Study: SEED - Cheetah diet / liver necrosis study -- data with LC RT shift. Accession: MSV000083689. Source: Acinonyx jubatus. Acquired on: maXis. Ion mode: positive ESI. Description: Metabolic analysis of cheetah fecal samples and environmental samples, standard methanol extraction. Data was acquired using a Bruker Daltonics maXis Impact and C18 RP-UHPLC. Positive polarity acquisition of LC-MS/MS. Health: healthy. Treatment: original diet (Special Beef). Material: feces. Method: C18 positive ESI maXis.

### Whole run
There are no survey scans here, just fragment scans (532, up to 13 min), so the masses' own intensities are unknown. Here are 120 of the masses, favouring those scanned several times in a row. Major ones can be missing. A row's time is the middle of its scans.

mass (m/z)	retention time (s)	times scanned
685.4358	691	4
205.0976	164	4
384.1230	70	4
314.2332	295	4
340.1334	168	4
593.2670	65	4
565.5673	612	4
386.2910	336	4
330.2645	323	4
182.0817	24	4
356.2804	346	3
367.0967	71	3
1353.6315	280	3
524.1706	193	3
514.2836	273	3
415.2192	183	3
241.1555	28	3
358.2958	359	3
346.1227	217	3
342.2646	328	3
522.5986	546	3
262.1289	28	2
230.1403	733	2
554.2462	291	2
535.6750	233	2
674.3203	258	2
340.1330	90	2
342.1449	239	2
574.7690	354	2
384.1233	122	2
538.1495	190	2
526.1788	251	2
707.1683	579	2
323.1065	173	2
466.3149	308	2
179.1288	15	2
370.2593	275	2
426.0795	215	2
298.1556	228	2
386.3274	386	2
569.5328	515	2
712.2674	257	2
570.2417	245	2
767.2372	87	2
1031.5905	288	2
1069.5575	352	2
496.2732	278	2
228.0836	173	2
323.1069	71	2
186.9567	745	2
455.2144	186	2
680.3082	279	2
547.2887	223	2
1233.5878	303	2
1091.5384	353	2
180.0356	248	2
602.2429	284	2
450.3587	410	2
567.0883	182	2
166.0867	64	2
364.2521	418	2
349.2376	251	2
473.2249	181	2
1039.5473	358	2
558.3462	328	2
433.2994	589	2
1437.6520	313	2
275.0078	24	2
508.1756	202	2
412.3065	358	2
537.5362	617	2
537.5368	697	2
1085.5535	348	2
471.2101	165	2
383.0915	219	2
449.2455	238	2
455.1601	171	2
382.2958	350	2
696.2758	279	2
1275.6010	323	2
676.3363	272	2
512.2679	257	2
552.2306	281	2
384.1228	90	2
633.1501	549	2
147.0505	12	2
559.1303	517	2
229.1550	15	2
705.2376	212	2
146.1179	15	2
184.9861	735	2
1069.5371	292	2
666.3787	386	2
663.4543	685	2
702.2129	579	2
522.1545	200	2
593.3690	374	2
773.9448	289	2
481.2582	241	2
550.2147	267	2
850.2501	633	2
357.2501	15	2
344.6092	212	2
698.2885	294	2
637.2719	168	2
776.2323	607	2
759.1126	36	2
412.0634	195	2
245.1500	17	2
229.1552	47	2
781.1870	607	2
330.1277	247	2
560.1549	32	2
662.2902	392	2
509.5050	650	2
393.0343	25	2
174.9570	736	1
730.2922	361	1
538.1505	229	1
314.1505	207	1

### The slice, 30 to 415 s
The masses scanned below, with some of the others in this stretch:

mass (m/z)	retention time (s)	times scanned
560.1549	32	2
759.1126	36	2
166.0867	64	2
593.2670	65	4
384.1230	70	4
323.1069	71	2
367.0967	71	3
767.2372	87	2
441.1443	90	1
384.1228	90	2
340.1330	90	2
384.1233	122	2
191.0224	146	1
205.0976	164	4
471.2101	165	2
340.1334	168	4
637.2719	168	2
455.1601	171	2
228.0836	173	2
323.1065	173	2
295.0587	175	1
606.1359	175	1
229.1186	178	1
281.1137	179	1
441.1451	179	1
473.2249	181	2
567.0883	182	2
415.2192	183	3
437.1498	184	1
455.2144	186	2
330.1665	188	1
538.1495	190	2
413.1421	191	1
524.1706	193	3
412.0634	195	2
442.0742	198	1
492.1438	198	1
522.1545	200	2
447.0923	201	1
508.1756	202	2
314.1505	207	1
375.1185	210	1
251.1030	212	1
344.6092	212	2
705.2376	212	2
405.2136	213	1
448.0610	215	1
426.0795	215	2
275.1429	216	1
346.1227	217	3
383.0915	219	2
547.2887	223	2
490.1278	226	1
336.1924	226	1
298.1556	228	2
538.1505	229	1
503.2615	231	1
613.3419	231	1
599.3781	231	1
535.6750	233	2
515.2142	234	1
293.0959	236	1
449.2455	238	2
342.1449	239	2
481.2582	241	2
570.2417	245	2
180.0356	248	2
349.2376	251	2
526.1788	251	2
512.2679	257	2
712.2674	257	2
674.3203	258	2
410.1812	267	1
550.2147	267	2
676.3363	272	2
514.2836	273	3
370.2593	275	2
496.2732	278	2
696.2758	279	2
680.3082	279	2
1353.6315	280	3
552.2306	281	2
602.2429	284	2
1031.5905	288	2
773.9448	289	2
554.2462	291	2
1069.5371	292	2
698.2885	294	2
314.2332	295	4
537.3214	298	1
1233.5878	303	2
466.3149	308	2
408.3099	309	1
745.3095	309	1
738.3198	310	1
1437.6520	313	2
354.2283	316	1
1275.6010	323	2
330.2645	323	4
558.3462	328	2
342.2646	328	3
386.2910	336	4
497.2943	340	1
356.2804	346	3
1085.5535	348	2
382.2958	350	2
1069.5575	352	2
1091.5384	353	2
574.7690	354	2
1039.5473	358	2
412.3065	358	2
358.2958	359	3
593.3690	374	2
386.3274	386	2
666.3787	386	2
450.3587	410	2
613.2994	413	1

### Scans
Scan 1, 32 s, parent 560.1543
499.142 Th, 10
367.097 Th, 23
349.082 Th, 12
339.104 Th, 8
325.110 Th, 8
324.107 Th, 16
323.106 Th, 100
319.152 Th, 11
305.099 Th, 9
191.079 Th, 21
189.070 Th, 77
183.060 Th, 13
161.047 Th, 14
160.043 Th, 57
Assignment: C22H30N3O12S+; most likely C22H26N2O12S as [M+NH4]+. No structure assigned.
Annotated peaks:
m/z 160.043 C6H10NO2S+
m/z 183.060 C8H11N2OS+
m/z 305.099 C11H17N2O8+
m/z 319.152 C13H23N2O7+
m/z 323.106 C15H19N2O4S+
m/z 367.097 C16H19N2O6S+

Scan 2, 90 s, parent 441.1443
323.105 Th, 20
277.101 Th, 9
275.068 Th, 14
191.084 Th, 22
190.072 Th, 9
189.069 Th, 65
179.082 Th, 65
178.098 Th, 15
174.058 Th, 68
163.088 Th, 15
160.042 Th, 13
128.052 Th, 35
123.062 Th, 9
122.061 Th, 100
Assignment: C18H25N4O7S+; most likely C18H24N4O7S as [M+H]+. No structure assigned.
Annotated peaks:
m/z 122.061 C7H8NO+
m/z 163.088 C9H11N2O+
m/z 174.058 C7H12NO2S+
m/z 178.098 C9H12N3O+
m/z 179.082 C9H11N2O2+
m/z 189.069 C7H13N2O2S+
m/z 277.101 C14H17N2O2S+
m/z 323.105 C15H19N2O4S+

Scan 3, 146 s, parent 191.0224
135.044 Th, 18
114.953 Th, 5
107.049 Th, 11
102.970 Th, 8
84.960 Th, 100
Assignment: Likely inorganic or metal-containing ion.

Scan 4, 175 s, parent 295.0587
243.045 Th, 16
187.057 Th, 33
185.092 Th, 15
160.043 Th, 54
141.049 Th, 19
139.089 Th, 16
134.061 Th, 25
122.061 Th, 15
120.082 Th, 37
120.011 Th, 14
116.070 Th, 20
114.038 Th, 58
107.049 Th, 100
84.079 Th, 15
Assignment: Fragments with one fitting formula: 122.061 C7H8NO+, 116.070 C5H10NO2+.

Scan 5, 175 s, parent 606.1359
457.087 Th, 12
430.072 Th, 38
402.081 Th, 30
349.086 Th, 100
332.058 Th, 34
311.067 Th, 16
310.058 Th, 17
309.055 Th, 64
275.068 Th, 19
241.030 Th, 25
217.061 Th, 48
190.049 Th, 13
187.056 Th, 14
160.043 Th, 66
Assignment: C22H32N5O9S3+; most likely C22H31N5O9S3 as [M+H]+. No structure assigned.
Possible structures for C22H31N5O9S3 [M+H]+ (probability):
CC1(C)SC(C(NC(=O)C(N)c2ccc(O)cc2)C(=O)NC(CSSCC(N)C(=O)O)C(=O)O)NC1C(=O)O (in silico), p=21%
none of these, p=79%
Annotated peaks:
m/z 160.043 C6H10NO2S+
m/z 187.056 C3H11N2O7+
m/z 457.087 C17H21N4O7S2+

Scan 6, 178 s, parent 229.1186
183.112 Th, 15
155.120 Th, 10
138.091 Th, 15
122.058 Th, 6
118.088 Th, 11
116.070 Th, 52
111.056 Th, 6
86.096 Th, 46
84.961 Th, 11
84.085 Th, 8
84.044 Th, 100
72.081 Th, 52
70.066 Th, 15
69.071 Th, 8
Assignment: C10H17N2O4+; most likely C10H16N2O4 as [M+H]+. No structure assigned.
Possible structures for C10H16N2O4 [M+H]+ (probability):
Pyroglutamylvaline, CC(C)C(NC(=O)C1CCC(=O)N1)C(=O)O, p=23%
Hydroxyprolyl-Proline, O=C(O)C1CCCN1C(=O)C1CC(O)CN1, p=3%
CC(C)C(N)C(=O)N1C(=O)CCC1C(=O)O, p=3%
none of these, p=71%
Annotated peaks:
m/z 69.071 C5H9+
m/z 70.066 C4H8N+
m/z 72.081 C4H10N+
m/z 84.044 C4H6NO+
m/z 86.096 C5H12N+
m/z 111.056 C5H7N2O+
m/z 116.070 C5H10NO2+
m/z 138.091 C8H12NO+ (loss of C2H5NO3)

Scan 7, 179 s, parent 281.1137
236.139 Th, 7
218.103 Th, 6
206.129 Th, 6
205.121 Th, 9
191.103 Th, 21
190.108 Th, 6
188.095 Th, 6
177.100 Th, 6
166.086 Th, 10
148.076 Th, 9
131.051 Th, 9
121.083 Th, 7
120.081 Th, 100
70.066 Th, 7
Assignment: Tentative composition C13H17N2O5+.
Possible structures for C13H16N2O5 [M+H]+ (probability):
H-phe-asp-oh, NC(Cc1ccccc1)C(=O)NC(CC(=O)O)C(=O)O, p=15%
Asp-Phe, NC(CC(=O)O)C(=O)NC(Cc1ccccc1)C(=O)O, p=7%
none of these, p=78%
Annotated peaks:
m/z 70.066 C4H8N+
m/z 120.081 C8H10N+
m/z 148.076 C9H10NO+
m/z 166.086 C9H12NO2+

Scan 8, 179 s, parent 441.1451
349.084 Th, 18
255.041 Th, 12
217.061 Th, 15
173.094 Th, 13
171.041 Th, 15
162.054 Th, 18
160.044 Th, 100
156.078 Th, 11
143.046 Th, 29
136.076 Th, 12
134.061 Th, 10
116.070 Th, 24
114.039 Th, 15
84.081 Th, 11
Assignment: Fragments with one fitting formula: 171.041 C6H7N2O4+, 143.046 C5H7N2O3+, 116.070 C5H10NO2+, 84.081 C5H10N+.

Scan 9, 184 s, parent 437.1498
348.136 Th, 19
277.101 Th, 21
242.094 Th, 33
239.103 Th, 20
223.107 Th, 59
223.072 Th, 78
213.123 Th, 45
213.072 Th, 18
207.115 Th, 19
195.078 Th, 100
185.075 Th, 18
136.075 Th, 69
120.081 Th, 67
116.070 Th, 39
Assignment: Fragments with one fitting formula: 120.081 C8H10N+, 116.070 C5H10NO2+. Often a marker: 120.081 (phenylalanine immonium); isomers are possible.

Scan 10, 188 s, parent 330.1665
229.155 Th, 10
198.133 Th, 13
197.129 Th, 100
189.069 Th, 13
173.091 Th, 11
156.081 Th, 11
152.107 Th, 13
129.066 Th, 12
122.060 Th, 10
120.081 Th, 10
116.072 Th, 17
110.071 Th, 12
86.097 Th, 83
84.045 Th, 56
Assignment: C14H24N3O6+; most likely C14H23N3O6 as [M+H]+. No structure assigned.
Annotated peaks:
m/z 84.045 C4H6NO+
m/z 86.097 C5H12N+
m/z 110.071 C5H8N3+
m/z 120.081 C8H10N+
m/z 122.060 C7H8NO+
m/z 129.066 C5H9N2O2+
m/z 152.107 C9H14NO+
m/z 156.081 C11H10N+
m/z 197.129 C10H17N2O2+
m/z 229.155 C11H21N2O3+

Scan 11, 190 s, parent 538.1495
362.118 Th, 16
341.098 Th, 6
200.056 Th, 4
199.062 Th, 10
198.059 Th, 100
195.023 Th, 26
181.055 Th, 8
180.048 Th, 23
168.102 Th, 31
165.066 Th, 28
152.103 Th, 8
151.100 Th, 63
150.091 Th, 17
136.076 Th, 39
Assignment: Tentative composition C23H28N3O10S+.
Annotated peaks:
m/z 136.076 C8H10NO+
m/z 150.091 C9H12NO+
m/z 151.100 C9H13NO+•
m/z 165.066 C8H9N2O2+
m/z 168.102 C9H14NO2+
m/z 180.048 C9H10NOS+
m/z 198.059 C9H12NO2S+
m/z 341.098 C14H17N2O8+
m/z 362.118 C17H20N3O4S+

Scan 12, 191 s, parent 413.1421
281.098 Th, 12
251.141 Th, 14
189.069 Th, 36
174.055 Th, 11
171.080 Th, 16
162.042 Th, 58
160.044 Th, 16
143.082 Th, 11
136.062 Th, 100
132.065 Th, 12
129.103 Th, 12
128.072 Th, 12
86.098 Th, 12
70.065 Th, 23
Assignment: [M+H]+ of C15H20N6O8; probably N6-Threonylcarbamoyladenosine, CC(O)C(NC(=O)Nc1ncnc2c1ncn2C1OC(CO)C(O)C1O)C(=O)O or a near isomer.
Possible structures for C15H20N6O8 [M+H]+ (probability):
N6-Threonylcarbamoyladenosine, CC(O)C(NC(=O)Nc1ncnc2c1ncn2C1OC(CO)C(O)C1O)C(=O)O, p=47%
CC(O)C(NC(=O)Nc1ncnc2c1ncn2C1(CO)OCC(O)C1O)C(=O)O, p=4%
CC(O)C(N)C(=O)OC(=O)Nc1ncnc2c1ncn2C1OC(CO)C(O)C1O, p=3%
none of these, p=46%
Annotated peaks:
m/z 70.065 C4H8N+
m/z 129.103 C6H13N2O+
m/z 132.065 C5H10NO3+
m/z 136.062 C5H6N5+
m/z 143.082 C6H11N2O2+
m/z 171.080 C10H9N3+•
m/z 174.055 C10H8NO2+
m/z 281.098 C9H17N2O8+

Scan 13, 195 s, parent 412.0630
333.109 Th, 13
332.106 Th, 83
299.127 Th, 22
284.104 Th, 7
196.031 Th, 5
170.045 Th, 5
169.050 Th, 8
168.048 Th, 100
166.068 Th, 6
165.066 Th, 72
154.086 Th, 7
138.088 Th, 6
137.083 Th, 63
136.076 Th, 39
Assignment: C16H18N3O6S2+; most likely C16H17N3O6S2 as [M+H]+. No structure assigned. This scan alone may not settle the call.
Annotated peaks:
m/z 136.076 C8H10NO+
m/z 137.083 C8H11NO+•
m/z 165.066 C8H9N2O2+
m/z 168.048 C8H10NOS+
m/z 170.045 C7H8NO4+
m/z 284.104 C15H14N3O3+
m/z 299.127 C16H17N3O3+•
m/z 332.106 C16H18N3O3S+ (loss of SO3)

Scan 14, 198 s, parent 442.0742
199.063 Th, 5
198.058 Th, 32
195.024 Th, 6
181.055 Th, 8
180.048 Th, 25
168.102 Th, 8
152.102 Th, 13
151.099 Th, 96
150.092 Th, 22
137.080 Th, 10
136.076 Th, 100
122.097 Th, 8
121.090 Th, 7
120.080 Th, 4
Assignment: Fragments with one fitting formula: 150.092 C9H12NO+, 136.076 C8H10NO+, 122.097 C8H12N+. Often a marker: 136.076 (tyrosine immonium); isomers are possible.

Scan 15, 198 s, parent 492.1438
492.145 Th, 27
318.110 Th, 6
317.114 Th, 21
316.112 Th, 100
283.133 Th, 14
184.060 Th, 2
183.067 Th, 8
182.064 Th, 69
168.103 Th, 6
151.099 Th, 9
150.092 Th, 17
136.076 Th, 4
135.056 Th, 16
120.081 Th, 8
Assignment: Tentative composition C22H26N3O8S+.
Possible structures for C22H25N3O8S [M+H]+ (probability):
COc1c(C)cnc(CSc2nc3ccc(OC4OC(C(=O)O)C(O)C(O)C4O)cc3[nH]2)c1C (in silico), p=17%
none of these, p=83%
Annotated peaks:
m/z 120.081 C8H10N+
m/z 135.056 C7H7N2O+
m/z 150.092 C9H12NO+
m/z 168.103 C9H14NO2+
m/z 182.064 C9H12NOS+
m/z 316.112 C16H18N3O2S+
m/z 492.145 precursor

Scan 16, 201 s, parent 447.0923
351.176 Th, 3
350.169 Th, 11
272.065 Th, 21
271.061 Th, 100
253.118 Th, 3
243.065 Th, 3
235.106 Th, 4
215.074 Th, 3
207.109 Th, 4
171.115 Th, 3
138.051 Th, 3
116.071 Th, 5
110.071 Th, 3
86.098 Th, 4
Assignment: Neutral losses: C6H8O6 to 271.061. Fragments with one fitting formula: 116.071 C5H10NO2+.

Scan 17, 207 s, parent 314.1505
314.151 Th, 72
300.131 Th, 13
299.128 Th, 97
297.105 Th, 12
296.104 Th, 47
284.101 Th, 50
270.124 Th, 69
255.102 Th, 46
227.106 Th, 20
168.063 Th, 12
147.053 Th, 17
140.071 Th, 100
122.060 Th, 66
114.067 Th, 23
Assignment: C17H20N3O3+; most likely C17H19N3O3 as [M+H]+. No structure assigned.
Annotated peaks:
m/z 114.067 C4H8N3O+
m/z 122.060 C7H8NO+
m/z 140.071 C7H10NO2+
m/z 227.106 C13H13N3O+•
m/z 255.102 C16H15O3+ (loss of CH5N3)
m/z 270.124 C15H16N3O2+ (loss of C2H4O)
m/z 299.128 C16H17N3O3+•
m/z 314.151 precursor

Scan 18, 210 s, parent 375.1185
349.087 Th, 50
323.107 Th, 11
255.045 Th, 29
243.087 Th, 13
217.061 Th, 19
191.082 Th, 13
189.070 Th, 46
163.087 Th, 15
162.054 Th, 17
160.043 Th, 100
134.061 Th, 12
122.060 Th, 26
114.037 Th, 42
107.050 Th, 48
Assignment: Fragments with one fitting formula: 107.050 C7H7O+.

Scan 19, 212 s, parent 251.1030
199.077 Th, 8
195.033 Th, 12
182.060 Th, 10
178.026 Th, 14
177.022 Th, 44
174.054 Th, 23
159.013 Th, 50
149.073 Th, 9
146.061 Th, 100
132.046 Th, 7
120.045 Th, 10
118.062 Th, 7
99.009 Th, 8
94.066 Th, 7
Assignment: Composition C12H15N2O4+; not identified further. This scan alone may not settle the call.

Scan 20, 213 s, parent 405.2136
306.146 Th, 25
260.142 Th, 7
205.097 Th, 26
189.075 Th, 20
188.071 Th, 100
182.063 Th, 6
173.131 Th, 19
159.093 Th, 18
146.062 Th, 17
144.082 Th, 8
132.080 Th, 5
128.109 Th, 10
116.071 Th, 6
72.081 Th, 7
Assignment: [M+H]+ of C20H28N4O5; probably CC(C)C(N)C(=O)NC(C(=O)NC(Cc1c[nH]c2ccccc12)C(=O)O)C(C)O or a near isomer. Likely class: Polypeptides.
Annotated peaks:
m/z 72.081 C4H10N+
m/z 116.071 C5H10NO2+
m/z 144.082 C10H10N+
m/z 159.093 C10H11N2+
m/z 188.071 C11H10NO2+
m/z 205.097 C11H13N2O2+
m/z 306.146 C15H20N3O4+ (loss of C5H9NO)

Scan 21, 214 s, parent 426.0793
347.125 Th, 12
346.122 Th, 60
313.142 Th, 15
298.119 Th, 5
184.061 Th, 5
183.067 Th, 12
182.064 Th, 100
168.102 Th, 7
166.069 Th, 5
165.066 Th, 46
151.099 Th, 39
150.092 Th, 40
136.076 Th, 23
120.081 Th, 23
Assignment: C17H20N3O6S2+; most likely C17H19N3O6S2 as [M+H]+. No structure assigned.
Annotated peaks:
m/z 120.081 C8H10N+
m/z 136.076 C8H10NO+
m/z 150.092 C9H12NO+
m/z 151.099 C9H13NO+•
m/z 165.066 C8H9N2O2+
m/z 168.102 C9H14NO2+
m/z 182.064 C9H12NOS+
m/z 184.061 C8H10NO4+
m/z 298.119 C16H16N3O3+
m/z 313.142 C17H19N3O3+•
m/z 346.122 C17H20N3O3S+ (loss of SO3)

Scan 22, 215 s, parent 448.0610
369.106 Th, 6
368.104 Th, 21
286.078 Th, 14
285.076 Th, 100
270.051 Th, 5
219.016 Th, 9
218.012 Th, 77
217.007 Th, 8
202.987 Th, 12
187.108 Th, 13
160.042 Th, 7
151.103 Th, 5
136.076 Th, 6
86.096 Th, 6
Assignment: Appears at about the same time as scan 21, and together they fit one molecule, C17H19N3O6S2, as [M+H]+ there and [M+Na]+ here. The ion is then C17H19N3NaO6S2+.
Annotated peaks:
m/z 86.096 C5H12N+
m/z 136.076 C8H10NO+
m/z 187.108 C8H15N2O3+
m/z 218.012 C7H8NO5S+
m/z 368.104 C17H19N3NaO3S+ (loss of SO3)

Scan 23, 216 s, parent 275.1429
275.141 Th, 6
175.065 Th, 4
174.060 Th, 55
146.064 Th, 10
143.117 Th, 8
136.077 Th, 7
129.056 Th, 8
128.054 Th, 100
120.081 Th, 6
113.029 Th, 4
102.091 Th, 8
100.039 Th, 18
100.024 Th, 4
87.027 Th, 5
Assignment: Tentative composition C12H23N2O3S+.
Annotated peaks:
m/z 87.027 C4H7S+
m/z 100.039 C4H6NO2+
m/z 102.091 C5H12NO+
m/z 120.081 C8H10N+
m/z 128.054 C6H10NS+
m/z 136.077 C8H10NO+
m/z 146.064 C6H12NOS+
m/z 174.060 C7H12NO2S+
m/z 275.141 precursor

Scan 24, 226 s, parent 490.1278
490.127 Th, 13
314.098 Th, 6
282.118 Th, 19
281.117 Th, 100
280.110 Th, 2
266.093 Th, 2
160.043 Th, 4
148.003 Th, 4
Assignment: Tentative formulas, best first: C22H24N3O8S+, score 0.32.

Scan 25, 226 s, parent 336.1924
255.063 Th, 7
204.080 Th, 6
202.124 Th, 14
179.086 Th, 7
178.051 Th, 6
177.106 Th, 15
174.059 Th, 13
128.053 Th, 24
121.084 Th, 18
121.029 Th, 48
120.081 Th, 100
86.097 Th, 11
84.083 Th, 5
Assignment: C17H26N3O4+; most likely C17H25N3O4 as [M+H]+. No structure assigned. This scan alone may not settle the call.
Possible structures for C17H25N3O4 [M+H]+ (probability):
Gly-Phe-Ile, CCC(C)C(NC(=O)C(Cc1ccccc1)NC(=O)CN)C(=O)O, p=8%
Phe-Gly-Ile, CCC(C)C(NC(=O)CNC(=O)C(N)Cc1ccccc1)C(=O)O, p=7%
Gly-Phe-Leu, CC(C)CC(NC(=O)C(Cc1ccccc1)NC(=O)CN)C(=O)O, p=7%
Phe-Gly-Leu, CC(C)CC(NC(=O)CNC(=O)C(N)Cc1ccccc1)C(=O)O, p=6%
Phe-Ala-Val, CC(NC(=O)C(N)Cc1ccccc1)C(=O)NC(C(=O)O)C(C)C, p=3%
none of these, p=69%
Annotated peaks:
m/z 86.097 C5H12N+
m/z 120.081 C8H10N+
m/z 121.029 C7H5O2+
m/z 178.051 C9H8NO3+
m/z 179.086 C14H11+
m/z 202.124 C13H16NO+

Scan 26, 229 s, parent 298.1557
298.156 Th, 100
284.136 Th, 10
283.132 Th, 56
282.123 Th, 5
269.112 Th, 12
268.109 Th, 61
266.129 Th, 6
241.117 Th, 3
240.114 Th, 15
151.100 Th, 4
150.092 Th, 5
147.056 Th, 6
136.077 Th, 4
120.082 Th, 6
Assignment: Tentatively COc1ccc2nc(Cc3ncc(C)c(OC)c3C)[nH]c2c1 (C17H19N3O2, [M+H]+).
Possible structures for C17H19N3O2 [M+H]+ (probability):
COc1ccc2nc(Cc3ncc(C)c(OC)c3C)[nH]c2c1, p=52%
C=C1C(C)=C(OC)C(C)=CN1c1nc2ccc(OC)cc2[nH]1, p=16%
COc1ccc2c(c1)=NC(C)(c1ncc(C)c(OC)c1C)N=2, p=4%
none of these, p=28%
Annotated peaks:
m/z 120.082 C8H10N+
m/z 136.077 C8H10NO+
m/z 147.056 C8H7N2O+
m/z 150.092 C9H12NO+
m/z 240.114 C14H14N3O+ (loss of C3H6O)
m/z 266.129 C16H16N3O+ (loss of CH4O)
m/z 268.109 C15H14N3O2+ (loss of C2H6)
m/z 283.132 C16H17N3O2+•
m/z 298.156 precursor

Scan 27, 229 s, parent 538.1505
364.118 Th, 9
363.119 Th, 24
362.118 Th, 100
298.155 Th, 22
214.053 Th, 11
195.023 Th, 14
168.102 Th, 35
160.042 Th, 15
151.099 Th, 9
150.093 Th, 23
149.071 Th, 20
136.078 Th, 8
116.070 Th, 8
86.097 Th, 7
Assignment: Neutral losses: C6H8O6 to 362.118. Fragments with one fitting formula: 116.070 C5H10NO2+, 86.097 C5H12N+.

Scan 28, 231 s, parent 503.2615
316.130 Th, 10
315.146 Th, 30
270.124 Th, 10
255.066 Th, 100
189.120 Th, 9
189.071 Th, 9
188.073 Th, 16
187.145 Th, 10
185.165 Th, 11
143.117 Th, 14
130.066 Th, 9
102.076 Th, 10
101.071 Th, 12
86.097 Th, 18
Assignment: C24H35N6O6+; most likely C24H34N6O6 as [M+H]+. No structure assigned. This scan alone may not settle the call.
Possible structures for C24H34N6O6 [M+H]+ (probability):
CCC(C)C(NC(=O)CN)C(=O)NC(CCC(N)=O)C(=O)NC(Cc1c[nH]c2ccccc12)C(=O)O (in silico), p=6%
CC(C)CC(NC(=O)CN)C(=O)NC(CCC(N)=O)C(=O)NC(Cc1c[nH]c2ccccc12)C(=O)O (in silico), p=4%
none of these, p=90%
Annotated peaks:
m/z 86.097 C5H12N+
m/z 101.071 C4H9N2O+
m/z 130.066 C9H8N+
m/z 185.165 C10H21N2O+
m/z 187.145 C9H19N2O2+
m/z 189.071 C15H9+
m/z 270.124 C15H16N3O2+
m/z 315.146 C16H19N4O3+
m/z 316.130 C16H18N3O4+

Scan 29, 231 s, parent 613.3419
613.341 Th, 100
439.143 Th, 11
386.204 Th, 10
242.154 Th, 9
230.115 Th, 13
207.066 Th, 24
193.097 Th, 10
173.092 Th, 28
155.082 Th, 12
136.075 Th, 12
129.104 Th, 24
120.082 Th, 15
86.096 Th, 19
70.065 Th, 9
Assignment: Fragments with one fitting formula: 173.092 C7H13N2O3+, 70.065 C4H8N+. Often a marker: 70.065 (proline immonium); isomers are possible.

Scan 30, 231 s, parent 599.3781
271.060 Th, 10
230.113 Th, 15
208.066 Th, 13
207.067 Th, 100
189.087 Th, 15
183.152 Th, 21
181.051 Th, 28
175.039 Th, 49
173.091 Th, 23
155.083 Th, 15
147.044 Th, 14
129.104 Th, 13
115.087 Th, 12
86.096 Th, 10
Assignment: Fragments with one fitting formula: 115.087 C5H11N2O+, 86.096 C5H12N+.

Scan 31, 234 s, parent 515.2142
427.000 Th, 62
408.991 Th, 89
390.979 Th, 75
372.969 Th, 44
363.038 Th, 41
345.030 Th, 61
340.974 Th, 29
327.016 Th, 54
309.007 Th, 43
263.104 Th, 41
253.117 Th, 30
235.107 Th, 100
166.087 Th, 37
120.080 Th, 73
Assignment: Tentative composition C25H31N4O8+.

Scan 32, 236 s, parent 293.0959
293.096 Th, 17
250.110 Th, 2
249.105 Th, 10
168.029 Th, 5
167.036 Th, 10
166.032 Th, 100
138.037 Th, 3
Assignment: Tentative formulas, best first: C14H17N2O3S+, score 0.33.

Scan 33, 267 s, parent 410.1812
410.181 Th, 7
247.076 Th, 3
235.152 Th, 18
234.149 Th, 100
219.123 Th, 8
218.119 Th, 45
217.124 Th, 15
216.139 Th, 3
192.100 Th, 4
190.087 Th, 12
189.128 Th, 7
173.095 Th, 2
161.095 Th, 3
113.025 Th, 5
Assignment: Tentative composition C20H28NO8+. This scan alone may not settle the call.
Annotated peaks:
m/z 189.128 C13H17O+
m/z 190.087 C11H12NO2+
m/z 217.124 C14H17O2+
m/z 218.119 C13H16NO2+
m/z 234.149 C14H20NO2+
m/z 410.181 precursor

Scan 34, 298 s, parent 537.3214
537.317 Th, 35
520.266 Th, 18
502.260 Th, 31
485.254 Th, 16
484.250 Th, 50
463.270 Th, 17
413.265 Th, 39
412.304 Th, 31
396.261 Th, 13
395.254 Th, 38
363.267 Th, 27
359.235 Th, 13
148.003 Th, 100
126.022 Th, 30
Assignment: C25H49N2O8S+; most likely C25H48N2O8S as [M+H]+. No structure assigned. This scan alone may not settle the call.
Possible structures for C25H48N2O8S [M+H]+ (probability):
C[N+](C)(C)CC(CC(=O)[O-])OC(=O)CCCCCCCCCCCCCCC(=O)NCCS(=O)(=O)O (in silico), p=18%
none of these, p=82%
Annotated peaks:
m/z 126.022 C2H8NO3S+
m/z 363.267 C18H39N2O3S+
m/z 396.261 C18H38NO8+
m/z 413.265 C21H37N2O6+
m/z 537.317 precursor

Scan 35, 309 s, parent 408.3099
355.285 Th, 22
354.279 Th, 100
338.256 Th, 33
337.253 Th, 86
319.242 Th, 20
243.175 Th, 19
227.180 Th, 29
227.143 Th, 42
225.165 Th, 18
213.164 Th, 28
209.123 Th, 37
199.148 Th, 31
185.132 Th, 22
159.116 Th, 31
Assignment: Tentative formulas, best first: C24H42NO4+, score 0.33. Neutral losses: 3 H2O to 354.279.

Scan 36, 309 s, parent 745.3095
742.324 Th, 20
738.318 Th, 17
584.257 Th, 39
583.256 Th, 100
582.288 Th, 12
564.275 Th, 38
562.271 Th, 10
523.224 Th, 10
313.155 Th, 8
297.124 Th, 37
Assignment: C39H45N4O11+; most likely C39H44N4O11 as [M+H]+. No structure assigned. Likely class: Tetrapyrroles and derivatives. This scan alone may not settle the call.
Annotated peaks:
m/z 297.124 C17H17N2O3+
m/z 313.155 C18H21N2O3+
m/z 523.224 C32H31N2O5+
m/z 562.271 C35H36N3O4+
m/z 564.275 C36H38NO5+
m/z 582.288 C36H40NO6+

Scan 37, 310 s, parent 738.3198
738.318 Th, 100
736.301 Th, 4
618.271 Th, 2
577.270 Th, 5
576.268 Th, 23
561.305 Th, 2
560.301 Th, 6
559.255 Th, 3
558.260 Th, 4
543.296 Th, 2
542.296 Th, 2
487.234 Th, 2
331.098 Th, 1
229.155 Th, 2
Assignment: Neutral losses: C6H10O5 to 576.268, C6H12O6 to 558.260.

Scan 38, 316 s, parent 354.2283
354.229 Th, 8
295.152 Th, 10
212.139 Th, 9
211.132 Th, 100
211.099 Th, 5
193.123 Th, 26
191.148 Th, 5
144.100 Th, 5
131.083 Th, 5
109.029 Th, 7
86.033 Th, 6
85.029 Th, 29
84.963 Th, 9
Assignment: Tentative composition C19H32NO5+. This scan alone may not settle the call.

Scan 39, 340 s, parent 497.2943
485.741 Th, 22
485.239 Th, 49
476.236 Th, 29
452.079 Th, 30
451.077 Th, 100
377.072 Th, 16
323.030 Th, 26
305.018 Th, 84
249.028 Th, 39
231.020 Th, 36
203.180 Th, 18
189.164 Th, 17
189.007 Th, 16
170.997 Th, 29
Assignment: No annotation.

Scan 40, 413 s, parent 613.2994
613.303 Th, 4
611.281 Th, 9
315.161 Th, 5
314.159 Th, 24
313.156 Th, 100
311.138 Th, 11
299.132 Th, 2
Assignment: Tentatively C=CC1=C(C)C(=Cc2[nH]c(Cc3[nH]c(C=C4NC(=O)C(C=C)=C4C)c(C)c3CCC(=O)OC)c(CCC(=O)OC)c2C)NC1=O or a related isomer (C35H40N4O6, [M+H]+).
Annotated peaks:
m/z 311.138 C15H21NO6+•
m/z 313.156 C18H21N2O3+
m/z 613.303 precursor

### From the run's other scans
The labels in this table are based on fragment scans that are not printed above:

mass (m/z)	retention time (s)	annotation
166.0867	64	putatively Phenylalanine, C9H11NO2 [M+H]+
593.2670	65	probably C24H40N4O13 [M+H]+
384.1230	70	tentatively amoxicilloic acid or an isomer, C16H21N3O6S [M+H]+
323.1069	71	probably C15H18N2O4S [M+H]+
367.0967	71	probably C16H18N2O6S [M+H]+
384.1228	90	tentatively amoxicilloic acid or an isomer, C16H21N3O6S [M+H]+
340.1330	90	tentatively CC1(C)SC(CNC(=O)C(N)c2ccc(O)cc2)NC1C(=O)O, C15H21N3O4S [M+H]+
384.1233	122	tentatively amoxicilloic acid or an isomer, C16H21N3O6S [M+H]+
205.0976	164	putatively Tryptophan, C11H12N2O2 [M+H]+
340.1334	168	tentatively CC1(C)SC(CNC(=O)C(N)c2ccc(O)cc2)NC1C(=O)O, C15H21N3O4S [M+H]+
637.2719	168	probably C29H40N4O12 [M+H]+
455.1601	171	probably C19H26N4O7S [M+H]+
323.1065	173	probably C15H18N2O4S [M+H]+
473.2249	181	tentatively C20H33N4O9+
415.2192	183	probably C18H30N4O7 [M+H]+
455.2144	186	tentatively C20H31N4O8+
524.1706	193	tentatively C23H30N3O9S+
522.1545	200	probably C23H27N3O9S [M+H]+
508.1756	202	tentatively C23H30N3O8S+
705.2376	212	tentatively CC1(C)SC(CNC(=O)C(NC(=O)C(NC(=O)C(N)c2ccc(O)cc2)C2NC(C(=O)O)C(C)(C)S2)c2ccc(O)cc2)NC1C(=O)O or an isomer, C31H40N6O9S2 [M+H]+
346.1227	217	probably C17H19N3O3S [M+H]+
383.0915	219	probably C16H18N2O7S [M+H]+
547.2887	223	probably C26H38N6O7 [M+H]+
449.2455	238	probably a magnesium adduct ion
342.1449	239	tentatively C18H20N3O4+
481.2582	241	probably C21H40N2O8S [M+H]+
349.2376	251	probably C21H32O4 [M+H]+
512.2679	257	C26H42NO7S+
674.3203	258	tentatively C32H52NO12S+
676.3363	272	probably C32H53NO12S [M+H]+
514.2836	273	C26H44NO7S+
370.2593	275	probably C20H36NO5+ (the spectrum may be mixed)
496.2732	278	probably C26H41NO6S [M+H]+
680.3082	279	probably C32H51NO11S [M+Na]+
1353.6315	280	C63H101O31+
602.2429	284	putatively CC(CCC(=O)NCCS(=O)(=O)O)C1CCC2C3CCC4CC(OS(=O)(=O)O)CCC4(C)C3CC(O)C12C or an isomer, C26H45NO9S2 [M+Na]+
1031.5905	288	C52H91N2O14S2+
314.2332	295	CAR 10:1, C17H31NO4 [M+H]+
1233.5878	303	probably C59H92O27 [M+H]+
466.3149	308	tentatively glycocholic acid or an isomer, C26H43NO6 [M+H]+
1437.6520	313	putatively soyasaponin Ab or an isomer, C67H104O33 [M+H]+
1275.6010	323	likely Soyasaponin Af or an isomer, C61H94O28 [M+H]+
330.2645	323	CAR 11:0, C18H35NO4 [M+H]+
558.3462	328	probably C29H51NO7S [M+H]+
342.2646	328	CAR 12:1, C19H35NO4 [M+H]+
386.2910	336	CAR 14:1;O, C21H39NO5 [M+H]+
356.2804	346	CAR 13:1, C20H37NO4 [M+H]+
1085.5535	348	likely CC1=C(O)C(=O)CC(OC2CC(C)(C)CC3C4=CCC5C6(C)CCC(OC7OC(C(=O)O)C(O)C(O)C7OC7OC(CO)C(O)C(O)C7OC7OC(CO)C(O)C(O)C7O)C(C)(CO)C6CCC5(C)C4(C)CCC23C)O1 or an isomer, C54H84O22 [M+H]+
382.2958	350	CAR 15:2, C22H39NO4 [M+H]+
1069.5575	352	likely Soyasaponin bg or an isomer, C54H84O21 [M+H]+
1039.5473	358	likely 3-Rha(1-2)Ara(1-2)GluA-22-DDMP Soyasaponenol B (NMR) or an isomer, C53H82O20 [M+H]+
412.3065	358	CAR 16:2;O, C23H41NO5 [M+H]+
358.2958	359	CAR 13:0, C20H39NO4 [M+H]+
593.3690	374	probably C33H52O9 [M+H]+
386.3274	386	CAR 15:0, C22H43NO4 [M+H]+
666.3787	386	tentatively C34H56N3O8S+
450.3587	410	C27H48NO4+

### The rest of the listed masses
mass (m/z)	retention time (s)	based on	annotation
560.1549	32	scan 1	probably C22H26N2O12S [M+NH4]+
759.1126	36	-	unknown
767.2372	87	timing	probably [2M+H]+ of the molecule that gives 384.1228 (tentatively amoxicilloic acid or an isomer)
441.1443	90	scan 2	probably C18H24N4O7S [M+H]+
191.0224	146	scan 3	probably an inorganic or metal-containing ion
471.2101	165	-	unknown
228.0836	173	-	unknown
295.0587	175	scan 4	unknown
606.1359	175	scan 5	probably C22H31N5O9S3 [M+H]+
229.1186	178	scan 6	probably C10H16N2O4 [M+H]+
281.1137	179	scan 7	tentatively C13H17N2O5+
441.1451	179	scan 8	unknown
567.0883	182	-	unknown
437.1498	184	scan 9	unknown
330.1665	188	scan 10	probably C14H23N3O6 [M+H]+
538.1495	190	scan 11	tentatively C23H28N3O10S+
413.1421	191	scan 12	likely N6-Threonylcarbamoyladenosine or an isomer, C15H20N6O8 [M+H]+
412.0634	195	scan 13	probably C16H17N3O6S2 [M+H]+
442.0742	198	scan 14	unknown
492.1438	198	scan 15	tentatively C22H26N3O8S+
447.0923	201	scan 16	unknown
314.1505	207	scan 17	probably C17H19N3O3 [M+H]+
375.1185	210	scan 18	unknown
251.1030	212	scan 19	probably C12H15N2O4+
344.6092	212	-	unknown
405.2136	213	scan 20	likely CC(C)C(N)C(=O)NC(C(=O)NC(Cc1c[nH]c2ccccc12)C(=O)O)C(C)O or an isomer, C20H28N4O5 [M+H]+
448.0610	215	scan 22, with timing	probably [M+Na]+ of the molecule that gives 426.0795 (C17H19N3O6S2)
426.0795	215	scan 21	probably C17H19N3O6S2 [M+H]+
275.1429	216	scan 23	tentatively C12H23N2O3S+
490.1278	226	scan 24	unknown
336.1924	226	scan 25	probably C17H25N3O4 [M+H]+
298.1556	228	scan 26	tentatively COc1ccc2nc(Cc3ncc(C)c(OC)c3C)[nH]c2c1, C17H19N3O2 [M+H]+
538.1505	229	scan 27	unknown
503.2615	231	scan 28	probably C24H34N6O6 [M+H]+
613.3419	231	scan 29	unknown
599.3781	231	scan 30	unknown
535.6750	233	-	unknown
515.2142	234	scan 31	tentatively C25H31N4O8+
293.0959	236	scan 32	unknown
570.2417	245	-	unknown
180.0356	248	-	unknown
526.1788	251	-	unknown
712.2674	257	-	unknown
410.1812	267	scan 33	tentatively C20H28NO8+
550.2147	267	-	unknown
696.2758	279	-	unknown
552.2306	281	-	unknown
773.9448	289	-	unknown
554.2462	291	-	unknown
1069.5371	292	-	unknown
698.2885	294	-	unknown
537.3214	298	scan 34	probably C25H48N2O8S [M+H]+
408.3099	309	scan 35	unknown
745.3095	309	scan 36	probably C39H44N4O11 [M+H]+
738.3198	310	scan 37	unknown
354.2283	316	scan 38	tentatively C19H32NO5+
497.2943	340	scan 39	unknown
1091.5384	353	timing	probably [M+Na]+ of the molecule that gives 1069.5575 (likely Soyasaponin bg or an isomer)
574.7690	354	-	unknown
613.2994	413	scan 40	tentatively C=CC1=C(C)C(=Cc2[nH]c(Cc3[nH]c(C=C4NC(=O)C(C=C)=C4C)c(C)c3CCC(=O)OC)c(CCC(=O)OC)c2C)NC1=O or an isomer, C35H40N4O6 [M+H]+

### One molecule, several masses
- At 90 s, 2 masses probably come from one molecule, tentatively amoxicilloic acid or an isomer (C16H21N3O6S): 384.1228 [M+H]+ and 767.2372 [2M+H]+.
- At 215 s, 2 masses probably come from one molecule, C17H19N3O6S2: 426.0795 [M+H]+ and 448.0610 [M+Na]+.
- At 352 s, 2 masses probably come from one molecule, likely Soyasaponin bg or an isomer (C54H84O21): 1069.5575 [M+H]+ and 1091.5384 [M+Na]+.